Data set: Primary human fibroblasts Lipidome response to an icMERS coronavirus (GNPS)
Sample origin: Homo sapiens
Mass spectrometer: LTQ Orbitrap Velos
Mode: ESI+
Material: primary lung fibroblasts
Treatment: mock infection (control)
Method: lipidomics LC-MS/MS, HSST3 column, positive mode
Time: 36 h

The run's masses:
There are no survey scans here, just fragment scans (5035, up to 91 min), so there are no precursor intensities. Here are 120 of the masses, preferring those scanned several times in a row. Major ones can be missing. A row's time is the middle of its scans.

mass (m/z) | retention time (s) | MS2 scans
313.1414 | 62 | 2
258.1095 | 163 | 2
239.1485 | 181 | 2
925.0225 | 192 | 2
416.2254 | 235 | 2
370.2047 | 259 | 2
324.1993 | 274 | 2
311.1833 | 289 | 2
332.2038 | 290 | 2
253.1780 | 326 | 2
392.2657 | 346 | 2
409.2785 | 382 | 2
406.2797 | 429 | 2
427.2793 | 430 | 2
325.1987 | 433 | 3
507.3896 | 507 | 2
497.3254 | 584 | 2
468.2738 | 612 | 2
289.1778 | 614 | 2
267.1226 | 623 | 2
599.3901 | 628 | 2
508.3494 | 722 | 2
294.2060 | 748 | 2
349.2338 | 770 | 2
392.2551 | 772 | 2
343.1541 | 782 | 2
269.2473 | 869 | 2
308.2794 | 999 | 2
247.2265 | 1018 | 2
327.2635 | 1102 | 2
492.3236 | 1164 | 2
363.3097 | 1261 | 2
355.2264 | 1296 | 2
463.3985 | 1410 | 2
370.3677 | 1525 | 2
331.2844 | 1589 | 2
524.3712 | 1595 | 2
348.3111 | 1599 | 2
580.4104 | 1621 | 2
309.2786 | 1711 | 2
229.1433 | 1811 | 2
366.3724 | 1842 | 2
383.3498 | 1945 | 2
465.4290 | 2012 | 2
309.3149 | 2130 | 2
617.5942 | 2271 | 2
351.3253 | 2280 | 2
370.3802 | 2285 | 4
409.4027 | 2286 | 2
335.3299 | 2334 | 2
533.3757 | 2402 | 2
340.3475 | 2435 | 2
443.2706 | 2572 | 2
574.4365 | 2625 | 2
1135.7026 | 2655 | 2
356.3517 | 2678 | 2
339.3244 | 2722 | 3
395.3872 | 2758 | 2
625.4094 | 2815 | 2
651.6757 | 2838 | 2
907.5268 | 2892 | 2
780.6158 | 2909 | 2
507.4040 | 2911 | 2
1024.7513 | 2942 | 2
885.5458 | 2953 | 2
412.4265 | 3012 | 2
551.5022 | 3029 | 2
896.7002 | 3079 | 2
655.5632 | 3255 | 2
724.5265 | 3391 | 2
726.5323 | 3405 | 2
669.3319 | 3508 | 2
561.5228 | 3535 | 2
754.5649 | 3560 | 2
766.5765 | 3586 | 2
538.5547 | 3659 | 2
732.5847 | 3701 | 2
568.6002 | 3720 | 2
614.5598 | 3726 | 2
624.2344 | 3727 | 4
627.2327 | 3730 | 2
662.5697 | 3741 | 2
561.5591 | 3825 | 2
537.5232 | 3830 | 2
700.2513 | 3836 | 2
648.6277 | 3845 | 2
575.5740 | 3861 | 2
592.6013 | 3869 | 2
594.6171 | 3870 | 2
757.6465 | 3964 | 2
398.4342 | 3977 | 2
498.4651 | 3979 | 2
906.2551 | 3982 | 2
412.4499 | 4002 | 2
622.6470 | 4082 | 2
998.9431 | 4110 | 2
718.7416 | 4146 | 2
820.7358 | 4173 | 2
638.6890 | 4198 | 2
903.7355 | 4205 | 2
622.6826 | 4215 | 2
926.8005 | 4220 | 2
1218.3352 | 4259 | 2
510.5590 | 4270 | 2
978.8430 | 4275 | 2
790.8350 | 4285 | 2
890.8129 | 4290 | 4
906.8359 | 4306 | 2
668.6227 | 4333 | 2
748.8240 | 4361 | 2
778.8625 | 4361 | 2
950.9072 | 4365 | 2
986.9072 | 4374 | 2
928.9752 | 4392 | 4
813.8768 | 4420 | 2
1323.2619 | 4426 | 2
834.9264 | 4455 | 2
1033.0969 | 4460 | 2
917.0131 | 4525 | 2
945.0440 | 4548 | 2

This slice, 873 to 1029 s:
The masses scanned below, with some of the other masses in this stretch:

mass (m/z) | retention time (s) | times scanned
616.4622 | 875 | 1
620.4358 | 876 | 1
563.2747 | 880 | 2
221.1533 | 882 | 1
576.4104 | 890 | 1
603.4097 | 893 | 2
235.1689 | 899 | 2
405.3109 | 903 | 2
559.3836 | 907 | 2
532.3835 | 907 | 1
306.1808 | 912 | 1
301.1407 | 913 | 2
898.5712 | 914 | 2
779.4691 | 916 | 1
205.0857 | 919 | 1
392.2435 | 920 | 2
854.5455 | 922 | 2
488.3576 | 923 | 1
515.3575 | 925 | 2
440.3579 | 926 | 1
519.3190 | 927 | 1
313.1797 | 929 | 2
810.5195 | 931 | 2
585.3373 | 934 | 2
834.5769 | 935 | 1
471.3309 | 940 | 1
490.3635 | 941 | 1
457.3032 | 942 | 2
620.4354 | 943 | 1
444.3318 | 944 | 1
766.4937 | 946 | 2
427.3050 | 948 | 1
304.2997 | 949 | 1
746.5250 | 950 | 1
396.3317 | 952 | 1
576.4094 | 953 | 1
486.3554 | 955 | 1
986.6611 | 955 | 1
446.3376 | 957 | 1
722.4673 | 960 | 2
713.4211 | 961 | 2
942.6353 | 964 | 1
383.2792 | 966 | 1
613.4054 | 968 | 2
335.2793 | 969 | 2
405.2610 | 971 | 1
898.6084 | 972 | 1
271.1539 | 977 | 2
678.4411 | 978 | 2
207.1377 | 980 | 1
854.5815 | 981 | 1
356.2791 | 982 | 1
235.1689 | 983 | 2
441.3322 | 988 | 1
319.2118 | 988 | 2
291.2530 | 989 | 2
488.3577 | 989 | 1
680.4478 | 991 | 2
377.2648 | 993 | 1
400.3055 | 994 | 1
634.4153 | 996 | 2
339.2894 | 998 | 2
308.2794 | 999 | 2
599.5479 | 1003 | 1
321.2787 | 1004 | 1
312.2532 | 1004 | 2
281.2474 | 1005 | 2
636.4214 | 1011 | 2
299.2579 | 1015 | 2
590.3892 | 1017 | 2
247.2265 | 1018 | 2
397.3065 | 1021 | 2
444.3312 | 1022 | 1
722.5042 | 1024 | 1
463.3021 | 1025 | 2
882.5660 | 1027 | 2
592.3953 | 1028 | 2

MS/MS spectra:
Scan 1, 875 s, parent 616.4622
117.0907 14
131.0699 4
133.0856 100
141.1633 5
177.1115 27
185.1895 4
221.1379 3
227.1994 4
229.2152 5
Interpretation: [M+NH4]+ of C30H62O11; a weak lead is CCCCCCCCCCOCCOCCOCCOCCOCCOCCOCCOCCOCCOCCO or something close to it.
Annotated peaks:
117.0907 C6H13O2+
133.0856 C6H13O3+
141.1633 C10H21+
177.1115 C8H17O4+
227.1994 C14H27O2+
229.2152 C14H29O2+
Ranked candidates for C30H62O11 [M+NH4]+:
CCCCCCCCCCOCCOCCOCCOCCOCCOCCOCCOCCOCCOCCO 0.35
something else 0.65

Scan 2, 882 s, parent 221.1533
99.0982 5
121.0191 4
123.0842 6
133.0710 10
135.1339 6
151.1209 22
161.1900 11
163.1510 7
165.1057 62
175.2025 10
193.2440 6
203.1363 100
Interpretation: Tentative composition C14H21O2+. Some main peaks are unassigned, so the spectrum may be mixed.

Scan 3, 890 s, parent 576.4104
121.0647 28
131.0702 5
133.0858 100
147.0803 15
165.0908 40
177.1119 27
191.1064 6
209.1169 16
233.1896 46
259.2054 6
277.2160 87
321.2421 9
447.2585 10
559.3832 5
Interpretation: [M+NH4]+ of C30H54O9; a weak lead is Anapoe-X-114, CC(C)(C)CC(C)(C)c1ccc(OCCOCCOCCOCCOCCOCCOCCOCCO)cc1 or something close to it.
Annotated peaks:
121.0647 C8H9O+
131.0702 C6H11O3+
133.0858 C6H13O3+
147.0803 C10H11O+
165.0908 C10H13O2+
177.1119 C8H17O4+
191.1064 C12H15O2+
209.1169 C12H17O3+
233.1896 C16H25O+
259.2054 C18H27O+
277.2160 C18H29O2+
447.2585 C22H39O9+ loss of C8H19N
559.3832 C30H55O9+ loss of NH3
Ranked candidates for C30H54O9 [M+NH4]+:
Anapoe-X-114, CC(C)(C)CC(C)(C)c1ccc(OCCOCCOCCOCCOCCOCCOCCOCCO)cc1 0.36
something else 0.64

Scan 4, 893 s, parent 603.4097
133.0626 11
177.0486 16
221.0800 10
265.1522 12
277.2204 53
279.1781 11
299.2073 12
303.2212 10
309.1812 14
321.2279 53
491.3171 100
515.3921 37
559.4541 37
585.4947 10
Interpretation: C32H59O10+; most likely C32H58O10 as [M+H]+. No structure assigned. A better scan would help confirm this.
Annotated peaks:
221.0800 C12H13O4+
279.1781 C13H27O6+
321.2279 C16H33O6+
491.3171 C25H47O9+ loss of C7H12O
515.3921 C29H55O7+ loss of C3H4O3
Ranked candidates for C32H58O10 [M+H]+:
Igepal CA, CC(C)(C)CC(C)(C)c1ccc(OCCOCCOCCOCCOCCOCCOCCOCCOCCO)cc1 0.26
CCCCCCCCc1ccc(OCCOCCOCCOCCOCCOCCOCCOCCOCCO)cc1 0.10
something else 0.64

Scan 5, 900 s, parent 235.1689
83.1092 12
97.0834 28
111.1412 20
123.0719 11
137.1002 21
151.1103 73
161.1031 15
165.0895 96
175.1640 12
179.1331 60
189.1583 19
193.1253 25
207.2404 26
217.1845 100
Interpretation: Tentative composition C15H23O2+. Some main peaks are unassigned, so the spectrum may be mixed.

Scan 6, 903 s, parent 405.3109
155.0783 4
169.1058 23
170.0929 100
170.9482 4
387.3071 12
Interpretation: Tentative formulas, best first: C24H41N2O3+, score 0.16. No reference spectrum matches.

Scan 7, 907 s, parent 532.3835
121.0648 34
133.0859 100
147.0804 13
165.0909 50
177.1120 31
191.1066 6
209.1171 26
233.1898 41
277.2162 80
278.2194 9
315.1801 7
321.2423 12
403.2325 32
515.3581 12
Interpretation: [M+NH4]+ of C28H50O8; a weak lead is CC(C)(C)CC(C)(C)c1ccc(OCCOCCOCCOCCOCCOCCOCCO)cc1 or something close to it. Class: Benzene and substituted derivatives.
Annotated peaks:
121.0648 C8H9O+
147.0804 C10H11O+
165.0909 C10H13O2+
191.1066 C12H15O2+
209.1171 C12H17O3+
233.1898 C16H25O+
277.2162 C18H29O2+
315.1801 C16H27O6+
403.2325 C20H35O8+ loss of C8H19N
515.3581 C28H51O8+ loss of NH3
Ranked candidates for C28H50O8 [M+NH4]+:
CC(C)(C)CC(C)(C)c1ccc(OCCOCCOCCOCCOCCOCCOCCO)cc1 0.44
something else 0.56

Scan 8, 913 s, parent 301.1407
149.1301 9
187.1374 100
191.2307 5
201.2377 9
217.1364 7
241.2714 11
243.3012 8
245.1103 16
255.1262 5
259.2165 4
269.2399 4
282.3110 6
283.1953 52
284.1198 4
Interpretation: Ion formula C16H22NaO4+; adduct and structure open. A better scan would help confirm this.

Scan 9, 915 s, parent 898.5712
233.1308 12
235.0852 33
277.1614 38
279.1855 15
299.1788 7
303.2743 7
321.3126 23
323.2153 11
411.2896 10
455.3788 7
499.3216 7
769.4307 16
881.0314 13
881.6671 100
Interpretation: Ion formula C44H84NO17+; adduct and structure open. A better scan would help confirm this. Some main peaks are unassigned, so the spectrum may be mixed.

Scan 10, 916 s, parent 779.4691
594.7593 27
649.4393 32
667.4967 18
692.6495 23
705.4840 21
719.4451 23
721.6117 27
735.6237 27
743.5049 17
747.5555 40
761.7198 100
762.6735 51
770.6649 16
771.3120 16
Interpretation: Tentative composition C44H68NaO10+. Some main peaks are unassigned, so the spectrum may be mixed.

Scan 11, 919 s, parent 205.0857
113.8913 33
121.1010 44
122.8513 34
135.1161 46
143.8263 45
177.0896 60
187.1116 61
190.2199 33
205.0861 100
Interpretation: Tentative composition C12H13O3+.

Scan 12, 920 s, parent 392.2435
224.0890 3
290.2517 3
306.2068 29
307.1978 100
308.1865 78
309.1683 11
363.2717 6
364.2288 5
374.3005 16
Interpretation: Tentative formulas, best first: C19H38NO5S+, score 0.20. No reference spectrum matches.

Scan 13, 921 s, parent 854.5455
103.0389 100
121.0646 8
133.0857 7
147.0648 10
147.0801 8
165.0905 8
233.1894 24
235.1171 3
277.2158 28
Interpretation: [M+NH4]+ of C42H76O16; a weak lead is CCCCCCCCc1ccc(OCCOCCOCCOCCOCCOCCOCCOCCOCCOCCOCCOCCOCCOCC(=O)O)cc1 or something close to it.
Annotated peaks:
103.0389 C4H7O3+
121.0646 C8H9O+
133.0857 C6H13O3+
147.0648 C6H11O4+
147.0801 C10H11O+
165.0905 C10H13O2+
233.1894 C16H25O+
277.2158 C18H29O2+

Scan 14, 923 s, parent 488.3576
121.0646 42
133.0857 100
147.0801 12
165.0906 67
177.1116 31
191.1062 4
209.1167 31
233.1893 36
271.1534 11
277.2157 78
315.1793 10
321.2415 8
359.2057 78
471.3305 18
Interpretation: [M+NH4]+ of C26H46O7; a weak lead is CC(C)(C)CC(C)(C)c1ccc(OCCOCCOCCOCCOCCOCCO)cc1 or something close to it. Class: Benzene and substituted derivatives.
Annotated peaks:
121.0646 C8H9O+
147.0801 C10H11O+
165.0906 C10H13O2+
209.1167 C12H17O3+
233.1893 C16H25O+
271.1534 C14H23O5+
315.1793 C16H27O6+ loss of C10H23NO
359.2057 C18H31O7+ loss of C8H19N
471.3305 C26H47O7+ loss of NH3
Ranked candidates for C26H46O7 [M+NH4]+:
CC(C)(C)CC(C)(C)c1ccc(OCCOCCOCCOCCOCCOCCO)cc1 0.42
something else 0.58

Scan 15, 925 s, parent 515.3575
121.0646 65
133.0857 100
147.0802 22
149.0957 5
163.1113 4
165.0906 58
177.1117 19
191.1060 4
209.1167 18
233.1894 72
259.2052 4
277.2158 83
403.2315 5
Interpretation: [M+H]+ of C28H50O8; a weak lead is CC(C)(C)CC(C)(C)c1ccc(OCCOCCOCCOCCOCCOCCOCCO)cc1 or something close to it.
Annotated peaks:
121.0646 C8H9O+
147.0802 C10H11O+
149.0957 C10H13O+
165.0906 C10H13O2+
191.1060 C12H15O2+
209.1167 C12H17O3+
233.1894 C16H25O+
259.2052 C18H27O+
277.2158 C18H29O2+
403.2315 C20H35O8+ loss of C8H16
Ranked candidates for C28H50O8 [M+H]+:
CC(C)(C)CC(C)(C)c1ccc(OCCOCCOCCOCCOCCOCCOCCO)cc1 0.39
CCCCCCCCc1ccc(OCCOCCOCCOCCOCCOCCOCCO)cc1 0.03
something else 0.58

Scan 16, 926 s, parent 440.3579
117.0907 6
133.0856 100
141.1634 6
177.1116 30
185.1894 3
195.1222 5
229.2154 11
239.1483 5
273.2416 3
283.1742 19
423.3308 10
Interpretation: [M+NH4]+ of C22H46O7; a weak lead is CCCCCCCCCCOCCOCCOCCOCCOCCOCCO or something close to it.
Annotated peaks:
117.0907 C6H13O2+
133.0856 C6H13O3+
141.1634 C10H21+
177.1116 C8H17O4+
195.1222 C8H19O5+
229.2154 C14H29O2+
239.1483 C10H23O6+
283.1742 C12H27O7+ loss of C10H23N
423.3308 C22H47O7+ loss of NH3
Ranked candidates for C22H46O7 [M+NH4]+:
CCCCCCCCCCOCCOCCOCCOCCOCCOCCO 0.30
CC(C)CCCCCCCOCCOCCOCCOCCOCCOCCO 0.05
something else 0.65

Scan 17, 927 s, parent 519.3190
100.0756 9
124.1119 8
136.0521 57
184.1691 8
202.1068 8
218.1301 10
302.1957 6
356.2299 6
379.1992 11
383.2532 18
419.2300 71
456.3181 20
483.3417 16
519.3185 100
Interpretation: Precursor loses HCl to 483.3417. Fragments with one fitting formula: 124.1119 C8H14N+. Tentative formulas, best first: C25H48N2O7P+, score 0.16. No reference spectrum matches.

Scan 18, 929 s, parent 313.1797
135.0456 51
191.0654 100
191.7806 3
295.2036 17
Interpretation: Ion formula C20H25O3+; adduct and structure open. A better scan would help confirm this. Some main peaks are unassigned, so the spectrum may be mixed.

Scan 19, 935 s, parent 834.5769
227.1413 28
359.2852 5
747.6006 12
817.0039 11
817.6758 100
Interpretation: Tentative composition C40H84NO16+. A better scan would help confirm this. Some main peaks are unassigned, so the spectrum may be mixed.

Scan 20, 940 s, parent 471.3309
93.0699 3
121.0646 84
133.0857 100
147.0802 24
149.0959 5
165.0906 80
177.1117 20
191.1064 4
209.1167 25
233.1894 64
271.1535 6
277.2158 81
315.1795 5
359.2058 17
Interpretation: [M+H]+ of C26H46O7; a weak lead is CC(C)(C)CC(C)(C)c1ccc(OCCOCCOCCOCCOCCOCCO)cc1 or something close to it.
Annotated peaks:
121.0646 C8H9O+
147.0802 C10H11O+
149.0959 C10H13O+
165.0906 C10H13O2+
209.1167 C12H17O3+
233.1894 C16H25O+
271.1535 C14H23O5+
277.2158 C18H29O2+ loss of C8H18O5
315.1795 C16H27O6+ loss of C10H20O
359.2058 C18H31O7+ loss of C8H16
Ranked candidates for C26H46O7 [M+H]+:
CC(C)(C)CC(C)(C)c1ccc(OCCOCCOCCOCCOCCOCCO)cc1 0.39
something else 0.61

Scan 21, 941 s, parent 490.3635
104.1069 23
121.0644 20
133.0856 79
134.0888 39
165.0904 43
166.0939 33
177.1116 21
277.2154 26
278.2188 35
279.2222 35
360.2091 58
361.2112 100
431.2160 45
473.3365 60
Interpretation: Precursor loses NH3 to 473.3365. Fragments with one fitting formula: 104.1069 C5H14NO+. No formula scored well. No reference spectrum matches.

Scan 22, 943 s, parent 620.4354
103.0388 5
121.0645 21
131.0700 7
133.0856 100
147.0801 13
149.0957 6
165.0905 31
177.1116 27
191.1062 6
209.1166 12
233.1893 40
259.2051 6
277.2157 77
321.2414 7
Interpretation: [M+NH4]+ of C32H58O10; a weak lead is CCCCCCCCc1ccc(OCCOCCOCCOCCOCCOCCOCCOCCOCCO)cc1 or something close to it.
Annotated peaks:
103.0388 C4H7O3+
121.0645 C8H9O+
131.0700 C6H11O3+
133.0856 C6H13O3+
147.0801 C10H11O+
149.0957 C10H13O+
165.0905 C10H13O2+
177.1116 C8H17O4+
191.1062 C12H15O2+
209.1166 C12H17O3+
233.1893 C16H25O+
259.2051 C18H27O+
277.2157 C18H29O2+
321.2414 C20H33O3+

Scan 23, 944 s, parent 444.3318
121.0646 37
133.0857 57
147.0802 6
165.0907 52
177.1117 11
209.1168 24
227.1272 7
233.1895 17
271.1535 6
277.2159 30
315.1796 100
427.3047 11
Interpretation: Tentatively CC(C)(C)CC(C)(C)c1ccc(OCCOCCOCCOCCOCCO)cc1 (C24H42O6, [M+NH4]+).
Annotated peaks:
121.0646 C8H9O+
147.0802 C10H11O+
165.0907 C10H13O2+
209.1168 C12H17O3+
227.1272 C12H19O4+
233.1895 C16H25O+
271.1535 C14H23O5+ loss of C10H23NO
315.1796 C16H27O6+ loss of C8H19N
427.3047 C24H43O6+ loss of NH3
Ranked candidates for C24H42O6 [M+NH4]+:
CC(C)(C)CC(C)(C)c1ccc(OCCOCCOCCOCCOCCO)cc1 0.58
CCCCCC(C)(C)c1ccc(OCCOCCOCCOCCOCCO)cc1 0.04
something else 0.38

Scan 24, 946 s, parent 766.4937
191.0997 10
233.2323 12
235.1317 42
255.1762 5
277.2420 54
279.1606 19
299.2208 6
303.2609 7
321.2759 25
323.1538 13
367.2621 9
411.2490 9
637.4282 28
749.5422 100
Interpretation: Ion formula C38H72NO14+; adduct and structure open. A better scan would help confirm this.

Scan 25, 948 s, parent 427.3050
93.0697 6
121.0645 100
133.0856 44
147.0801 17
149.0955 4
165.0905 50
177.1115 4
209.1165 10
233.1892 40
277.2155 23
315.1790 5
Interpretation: Comes out with scan 23, and together they fit one molecule, C24H42O6, as [M+NH4]+ there and [M+H]+ here. [M+H]+ of C24H42O6; a weak lead is CC(C)(C)CC(C)(C)c1ccc(OCCOCCOCCOCCOCCO)cc1 or something close to it. Class: Benzene and substituted derivatives.
Annotated peaks:
93.0697 C7H9+
121.0645 C8H9O+
147.0801 C10H11O+
165.0905 C10H13O2+
209.1165 C12H17O3+
233.1892 C16H25O+ loss of C8H18O5
277.2155 C18H29O2+ loss of C6H14O4
315.1790 C16H27O6+ loss of C8H16
Ranked candidates for C24H42O6 [M+H]+:
CC(C)(C)CC(C)(C)c1ccc(OCCOCCOCCOCCOCCO)cc1 0.40
CCCCCC(C)(C)c1ccc(OCCOCCOCCOCCOCCO)cc1 0.04
something else 0.56

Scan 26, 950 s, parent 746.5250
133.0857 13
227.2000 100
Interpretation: [M+NH4]+ of C36H72O14; a weak lead is CCCCCCCCCCCC(=O)OCCOCCOCCOCCOCCOCCOCCOCCOCCOCCOCCOCCO or something close to it.
Annotated peaks:
133.0857 C6H13O3+
227.2000 C14H27O2+
Ranked candidates for C36H72O14 [M+NH4]+:
CCCCCCCCCCCC(=O)OCCOCCOCCOCCOCCOCCOCCOCCOCCOCCOCCOCCO 0.32
something else 0.68

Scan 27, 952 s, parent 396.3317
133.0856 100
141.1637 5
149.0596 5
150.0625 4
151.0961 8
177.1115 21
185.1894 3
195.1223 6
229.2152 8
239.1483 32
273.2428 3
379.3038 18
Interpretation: [M+NH4]+ of C20H42O6; a weak lead is 2-[2-[2-[2-(2-decoxyethoxy)ethoxy]ethoxy]ethoxy]ethanol, CCCCCCCCCCOCCOCCOCCOCCOCCO or something close to it.
Annotated peaks:
133.0856 C6H13O3+
141.1637 C10H21+
151.0961 C6H15O4+
177.1115 C8H17O4+
195.1223 C8H19O5+
239.1483 C10H23O6+ loss of C10H23N
379.3038 C20H43O6+ loss of NH3
Ranked candidates for C20H42O6 [M+NH4]+:
2-[2-[2-[2-(2-decoxyethoxy)ethoxy]ethoxy]ethoxy]ethanol, CCCCCCCCCCOCCOCCOCCOCCOCCO 0.28
CCCCCC(C)CCCOCCOCCOCCOCCOCCO 0.05
CCCCCCC(C)CCOCCOCCOCCOCCOCCO 0.05
CC(C)CCCCCCCOCCOCCOCCOCCOCCO 0.04
CCCCCCCC(C)COCCOCCOCCOCCOCCO 0.03
something else 0.55

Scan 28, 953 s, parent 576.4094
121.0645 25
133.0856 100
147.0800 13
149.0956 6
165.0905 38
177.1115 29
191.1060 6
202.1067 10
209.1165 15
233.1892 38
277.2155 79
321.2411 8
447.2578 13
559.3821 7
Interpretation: [M+NH4]+ of C30H54O9; a weak lead is Anapoe-X-114, CC(C)(C)CC(C)(C)c1ccc(OCCOCCOCCOCCOCCOCCOCCOCCO)cc1 or something close to it.
Annotated peaks:
121.0645 C8H9O+
133.0856 C6H13O3+
147.0800 C10H11O+
149.0956 C10H13O+
165.0905 C10H13O2+
177.1115 C8H17O4+
191.1060 C12H15O2+
202.1067 C9H16NO4+
209.1165 C12H17O3+
233.1892 C16H25O+
277.2155 C18H29O2+
447.2578 C22H39O9+ loss of C8H19N
559.3821 C30H55O9+ loss of NH3
Ranked candidates for C30H54O9 [M+NH4]+:
Anapoe-X-114, CC(C)(C)CC(C)(C)c1ccc(OCCOCCOCCOCCOCCOCCOCCOCCO)cc1 0.36
something else 0.64

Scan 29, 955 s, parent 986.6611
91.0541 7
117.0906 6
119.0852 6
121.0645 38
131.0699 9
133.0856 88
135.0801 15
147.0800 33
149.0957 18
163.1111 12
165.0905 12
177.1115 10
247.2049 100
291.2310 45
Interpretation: [M+NH4]+ of C49H92O18; a weak lead is CCCCCCCCCc1ccc(OCCOCCOCCOCCOCCOCCOCCOCCOCCOCCOCCOCCOCCOCCOCCOCCOCCO)cc1 or something close to it.
Annotated peaks:
91.0541 C7H7+
117.0906 C6H13O2+
119.0852 C9H11+
121.0645 C8H9O+
131.0699 C6H11O3+
133.0856 C6H13O3+
135.0801 C9H11O+
147.0800 C10H11O+
149.0957 C10H13O+
163.1111 C11H15O+
165.0905 C10H13O2+
177.1115 C8H17O4+
247.2049 C17H27O+
291.2310 C19H31O2+
Ranked candidates for C49H92O18 [M+NH4]+:
CCCCCCCCCc1ccc(OCCOCCOCCOCCOCCOCCOCCOCCOCCOCCOCCOCCOCCOCCOCCOCCOCCO)cc1 0.36
something else 0.64

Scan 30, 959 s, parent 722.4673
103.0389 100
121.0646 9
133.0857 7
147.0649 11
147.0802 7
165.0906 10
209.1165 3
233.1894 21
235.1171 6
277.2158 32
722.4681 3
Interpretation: [M+NH4]+ of C36H64O13; a weak lead is CCCCCCCCc1ccc(OCCOCCOCCOCCOCCOCCOCCOCCOCCOCCOCC(=O)O)cc1 or something close to it.
Annotated peaks:
103.0389 C4H7O3+
121.0646 C8H9O+
133.0857 C6H13O3+
147.0649 C6H11O4+
147.0802 C10H11O+
165.0906 C10H13O2+
233.1894 C16H25O+
235.1171 C10H19O6+
277.2158 C18H29O2+
722.4681 C36H68NO13+ precursor

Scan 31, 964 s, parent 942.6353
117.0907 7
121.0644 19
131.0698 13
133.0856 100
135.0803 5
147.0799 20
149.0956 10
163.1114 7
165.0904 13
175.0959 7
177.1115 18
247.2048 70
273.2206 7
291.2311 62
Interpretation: [M+NH4]+ of C47H88O17; a weak lead is CCCCCCCCCc1ccc(OCCOCCOCCOCCOCCOCCOCCOCCOCCOCCOCCOCCOCCOCCOCCOCCO)cc1 or something close to it.
Annotated peaks:
117.0907 C6H13O2+
121.0644 C8H9O+
131.0698 C6H11O3+
133.0856 C6H13O3+
135.0803 C9H11O+
147.0799 C10H11O+
149.0956 C10H13O+
163.1114 C11H15O+
165.0904 C10H13O2+
175.0959 C8H15O4+
177.1115 C8H17O4+
247.2048 C17H27O+
273.2206 C19H29O+
291.2311 C19H31O2+
Ranked candidates for C47H88O17 [M+NH4]+:
CCCCCCCCCc1ccc(OCCOCCOCCOCCOCCOCCOCCOCCOCCOCCOCCOCCOCCOCCOCCOCCO)cc1 0.19
CCCCCC(C)(CC)c1ccc(OCCOCCOCCOCCOCCOCCOCCOCCOCCOCCOCCOCCOCCOCCOCCOCCO)cc1 0.05
CCCCCCC(C)(C)c1ccc(OCCOCCOCCOCCOCCOCCOCCOCCOCCOCCOCCOCCOCCOCCOCCOCCO)cc1 0.04
CCCC(C)(CC(C)C)c1ccc(OCCOCCOCCOCCOCCOCCOCCOCCOCCOCCOCCOCCOCCOCCOCCOCCO)cc1 0.03
something else 0.69

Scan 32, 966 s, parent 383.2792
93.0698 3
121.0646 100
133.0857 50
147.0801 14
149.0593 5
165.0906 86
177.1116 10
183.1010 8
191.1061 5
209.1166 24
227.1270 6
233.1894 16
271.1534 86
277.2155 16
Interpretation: [M+H]+ of C22H38O5; a weak lead is Triton X-45(n=4), CC(C)(C)CC(C)(C)c1ccc(OCCOCCOCCOCCO)cc1 or something close to it.
Annotated peaks:
121.0646 C8H9O+
147.0801 C10H11O+
149.0593 C9H9O2+
165.0906 C10H13O2+
183.1010 C10H15O3+
191.1061 C12H15O2+
209.1166 C12H17O3+ loss of C10H22O2
227.1270 C12H19O4+ loss of C10H20O
233.1894 C16H25O+ loss of C6H14O4
271.1534 C14H23O5+ loss of C8H16
277.2155 C18H29O2+ loss of C4H10O3
Ranked candidates for C22H38O5 [M+H]+:
Triton X-45(n=4), CC(C)(C)CC(C)(C)c1ccc(OCCOCCOCCOCCO)cc1 0.44
something else 0.56

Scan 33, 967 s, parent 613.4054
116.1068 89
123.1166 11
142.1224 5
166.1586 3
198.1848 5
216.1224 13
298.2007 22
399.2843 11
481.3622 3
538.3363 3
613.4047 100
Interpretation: C32H57N2O9+; most likely C32H56N2O9 as [M+H]+. No structure assigned.
Annotated peaks:
116.1068 C6H14NO+
123.1166 C9H15+
142.1224 C8H16NO+
198.1848 C12H24NO+
216.1224 C10H18NO4+
298.2007 C16H28NO4+
399.2843 C21H39N2O5+
613.4047 C32H57N2O9+ precursor

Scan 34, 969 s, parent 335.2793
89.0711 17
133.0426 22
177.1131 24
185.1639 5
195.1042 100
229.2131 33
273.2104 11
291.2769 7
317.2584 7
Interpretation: Ion formula C18H39O5+; adduct and structure open. A better scan would help confirm this. Some main peaks are unassigned, so the spectrum may be mixed.

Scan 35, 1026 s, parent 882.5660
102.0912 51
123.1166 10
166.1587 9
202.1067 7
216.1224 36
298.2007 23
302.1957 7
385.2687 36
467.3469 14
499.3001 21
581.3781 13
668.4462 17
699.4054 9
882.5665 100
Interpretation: Fragments with one fitting formula: 166.1587 C11H20N+, 123.1166 C9H15+. No formula scored well. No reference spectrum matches.

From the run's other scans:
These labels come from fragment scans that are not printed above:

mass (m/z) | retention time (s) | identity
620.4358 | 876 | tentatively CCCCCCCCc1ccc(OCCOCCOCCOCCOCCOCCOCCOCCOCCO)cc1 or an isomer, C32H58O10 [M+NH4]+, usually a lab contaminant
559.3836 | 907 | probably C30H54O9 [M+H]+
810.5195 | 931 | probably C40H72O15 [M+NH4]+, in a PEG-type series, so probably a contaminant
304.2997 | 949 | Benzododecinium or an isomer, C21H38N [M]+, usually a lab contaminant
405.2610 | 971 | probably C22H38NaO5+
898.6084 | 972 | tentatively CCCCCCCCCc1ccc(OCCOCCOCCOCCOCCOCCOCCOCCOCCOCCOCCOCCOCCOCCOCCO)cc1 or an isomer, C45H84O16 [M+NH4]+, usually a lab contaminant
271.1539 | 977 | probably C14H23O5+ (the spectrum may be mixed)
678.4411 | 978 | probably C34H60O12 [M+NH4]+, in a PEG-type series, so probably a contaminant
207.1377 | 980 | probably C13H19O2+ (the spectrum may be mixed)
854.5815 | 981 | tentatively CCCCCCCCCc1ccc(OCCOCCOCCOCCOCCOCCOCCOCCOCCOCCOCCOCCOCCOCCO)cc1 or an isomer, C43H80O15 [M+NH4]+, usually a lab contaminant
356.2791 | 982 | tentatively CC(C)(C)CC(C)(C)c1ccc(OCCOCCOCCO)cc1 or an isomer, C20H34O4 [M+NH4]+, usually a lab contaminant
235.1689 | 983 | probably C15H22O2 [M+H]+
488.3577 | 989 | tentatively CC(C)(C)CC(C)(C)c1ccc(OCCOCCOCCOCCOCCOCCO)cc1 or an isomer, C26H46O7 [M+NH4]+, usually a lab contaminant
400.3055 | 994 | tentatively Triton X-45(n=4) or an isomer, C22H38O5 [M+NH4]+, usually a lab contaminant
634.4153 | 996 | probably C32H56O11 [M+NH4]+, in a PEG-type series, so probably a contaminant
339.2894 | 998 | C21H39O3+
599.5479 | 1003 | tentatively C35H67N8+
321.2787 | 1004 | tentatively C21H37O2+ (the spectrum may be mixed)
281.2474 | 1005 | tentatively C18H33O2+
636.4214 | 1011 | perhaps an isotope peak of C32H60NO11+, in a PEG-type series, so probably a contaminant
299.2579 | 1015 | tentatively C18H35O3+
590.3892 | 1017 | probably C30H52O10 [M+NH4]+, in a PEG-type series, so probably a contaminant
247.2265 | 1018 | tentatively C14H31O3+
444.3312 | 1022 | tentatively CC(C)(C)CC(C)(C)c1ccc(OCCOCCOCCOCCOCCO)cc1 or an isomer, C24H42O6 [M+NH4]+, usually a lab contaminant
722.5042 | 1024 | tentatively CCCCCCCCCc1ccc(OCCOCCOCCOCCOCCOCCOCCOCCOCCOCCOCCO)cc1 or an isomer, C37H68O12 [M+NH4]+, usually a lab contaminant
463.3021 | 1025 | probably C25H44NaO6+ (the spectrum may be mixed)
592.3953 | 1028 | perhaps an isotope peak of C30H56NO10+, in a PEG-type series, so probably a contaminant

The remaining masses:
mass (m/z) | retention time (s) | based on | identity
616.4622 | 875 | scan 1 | tentatively CCCCCCCCCCOCCOCCOCCOCCOCCOCCOCCOCCOCCOCCO or an isomer, C30H62O11 [M+NH4]+, usually a lab contaminant
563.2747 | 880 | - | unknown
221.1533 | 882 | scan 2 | tentatively C14H21O2+ (the spectrum may be mixed)
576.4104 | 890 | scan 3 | tentatively Anapoe-X-114 or an isomer, C30H54O9 [M+NH4]+, usually a lab contaminant
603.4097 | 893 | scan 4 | probably C32H58O10 [M+H]+
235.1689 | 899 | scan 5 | tentatively C15H23O2+ (the spectrum may be mixed)
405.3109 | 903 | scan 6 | unknown
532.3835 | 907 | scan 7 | tentatively CC(C)(C)CC(C)(C)c1ccc(OCCOCCOCCOCCOCCOCCOCCO)cc1 or an isomer, C28H50O8 [M+NH4]+, usually a lab contaminant
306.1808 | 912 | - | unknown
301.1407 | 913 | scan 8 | probably C16H22NaO4+
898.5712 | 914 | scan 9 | probably C44H84NO17+ (the spectrum may be mixed), in a PEG-type series, so probably a contaminant
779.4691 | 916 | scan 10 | tentatively C44H68NaO10+ (the spectrum may be mixed)
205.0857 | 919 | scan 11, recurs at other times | tentatively C12H13O3+ (perhaps background, or a peak's tail)
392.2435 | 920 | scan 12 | unknown
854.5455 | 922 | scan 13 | tentatively CCCCCCCCc1ccc(OCCOCCOCCOCCOCCOCCOCCOCCOCCOCCOCCOCCOCCOCC(=O)O)cc1 or an isomer, C42H76O16 [M+NH4]+, usually a lab contaminant
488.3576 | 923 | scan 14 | tentatively CC(C)(C)CC(C)(C)c1ccc(OCCOCCOCCOCCOCCOCCO)cc1 or an isomer, C26H46O7 [M+NH4]+, usually a lab contaminant
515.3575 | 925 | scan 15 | tentatively CC(C)(C)CC(C)(C)c1ccc(OCCOCCOCCOCCOCCOCCOCCO)cc1 or an isomer, C28H50O8 [M+H]+, usually a lab contaminant
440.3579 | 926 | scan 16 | tentatively CCCCCCCCCCOCCOCCOCCOCCOCCOCCO or an isomer, C22H46O7 [M+NH4]+, usually a lab contaminant
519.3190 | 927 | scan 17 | unknown
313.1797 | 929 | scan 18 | probably C20H25O3+ (the spectrum may be mixed)
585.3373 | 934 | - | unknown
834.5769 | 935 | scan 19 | tentatively C40H84NO16+ (the spectrum may be mixed)
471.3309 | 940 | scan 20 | tentatively CC(C)(C)CC(C)(C)c1ccc(OCCOCCOCCOCCOCCOCCO)cc1 or an isomer, C26H46O7 [M+H]+, usually a lab contaminant
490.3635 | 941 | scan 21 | unknown
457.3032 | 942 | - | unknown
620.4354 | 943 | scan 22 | tentatively CCCCCCCCc1ccc(OCCOCCOCCOCCOCCOCCOCCOCCOCCO)cc1 or an isomer, C32H58O10 [M+NH4]+, usually a lab contaminant
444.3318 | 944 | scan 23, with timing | probably [M+NH4]+ of the molecule that gives 427.3050 (tentatively CC(C)(C)CC(C)(C)c1ccc(OCCOCCOCCOCCOCCO)cc1 or an isomer), usually a lab contaminant
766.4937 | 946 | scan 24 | probably C38H72NO14+, in a PEG-type series, so probably a contaminant
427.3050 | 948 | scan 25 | tentatively CC(C)(C)CC(C)(C)c1ccc(OCCOCCOCCOCCOCCO)cc1 or an isomer, C24H42O6 [M+H]+, usually a lab contaminant
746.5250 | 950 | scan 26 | tentatively CCCCCCCCCCCC(=O)OCCOCCOCCOCCOCCOCCOCCOCCOCCOCCOCCOCCO or an isomer, C36H72O14 [M+NH4]+, usually a lab contaminant
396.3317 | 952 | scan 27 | tentatively 2-[2-[2-[2-(2-decoxyethoxy)ethoxy]ethoxy]ethoxy]ethanol or an isomer, C20H42O6 [M+NH4]+, usually a lab contaminant
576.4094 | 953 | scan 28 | tentatively Anapoe-X-114 or an isomer, C30H54O9 [M+NH4]+, usually a lab contaminant
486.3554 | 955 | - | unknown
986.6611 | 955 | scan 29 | tentatively CCCCCCCCCc1ccc(OCCOCCOCCOCCOCCOCCOCCOCCOCCOCCOCCOCCOCCOCCOCCOCCOCCO)cc1 or an isomer, C49H92O18 [M+NH4]+, usually a lab contaminant
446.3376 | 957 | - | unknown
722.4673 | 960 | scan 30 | tentatively CCCCCCCCc1ccc(OCCOCCOCCOCCOCCOCCOCCOCCOCCOCCOCC(=O)O)cc1 or an isomer, C36H64O13 [M+NH4]+, usually a lab contaminant
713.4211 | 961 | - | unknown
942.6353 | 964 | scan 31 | tentatively CCCCCCCCCc1ccc(OCCOCCOCCOCCOCCOCCOCCOCCOCCOCCOCCOCCOCCOCCOCCOCCO)cc1 or an isomer, C47H88O17 [M+NH4]+, usually a lab contaminant
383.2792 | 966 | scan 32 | tentatively Triton X-45(n=4) or an isomer, C22H38O5 [M+H]+, usually a lab contaminant
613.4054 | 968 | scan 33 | probably C32H56N2O9 [M+H]+
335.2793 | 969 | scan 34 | probably C18H39O5+ (the spectrum may be mixed)
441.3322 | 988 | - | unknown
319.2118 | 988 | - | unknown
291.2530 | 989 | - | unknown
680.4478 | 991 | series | likely a PEG-type polymer or detergent, in a series 44.026 Da apart in neutral mass
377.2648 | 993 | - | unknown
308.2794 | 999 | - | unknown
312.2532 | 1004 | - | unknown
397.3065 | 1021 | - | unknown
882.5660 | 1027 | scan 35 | unknown

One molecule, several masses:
- At 948 s, 2 masses probably come from one molecule, tentatively CC(C)(C)CC(C)(C)c1ccc(OCCOCCOCCOCCOCCO)cc1 or an isomer (C24H42O6), usually a lab contaminant: 427.3050 [M+H]+ and 444.3318 [M+NH4]+.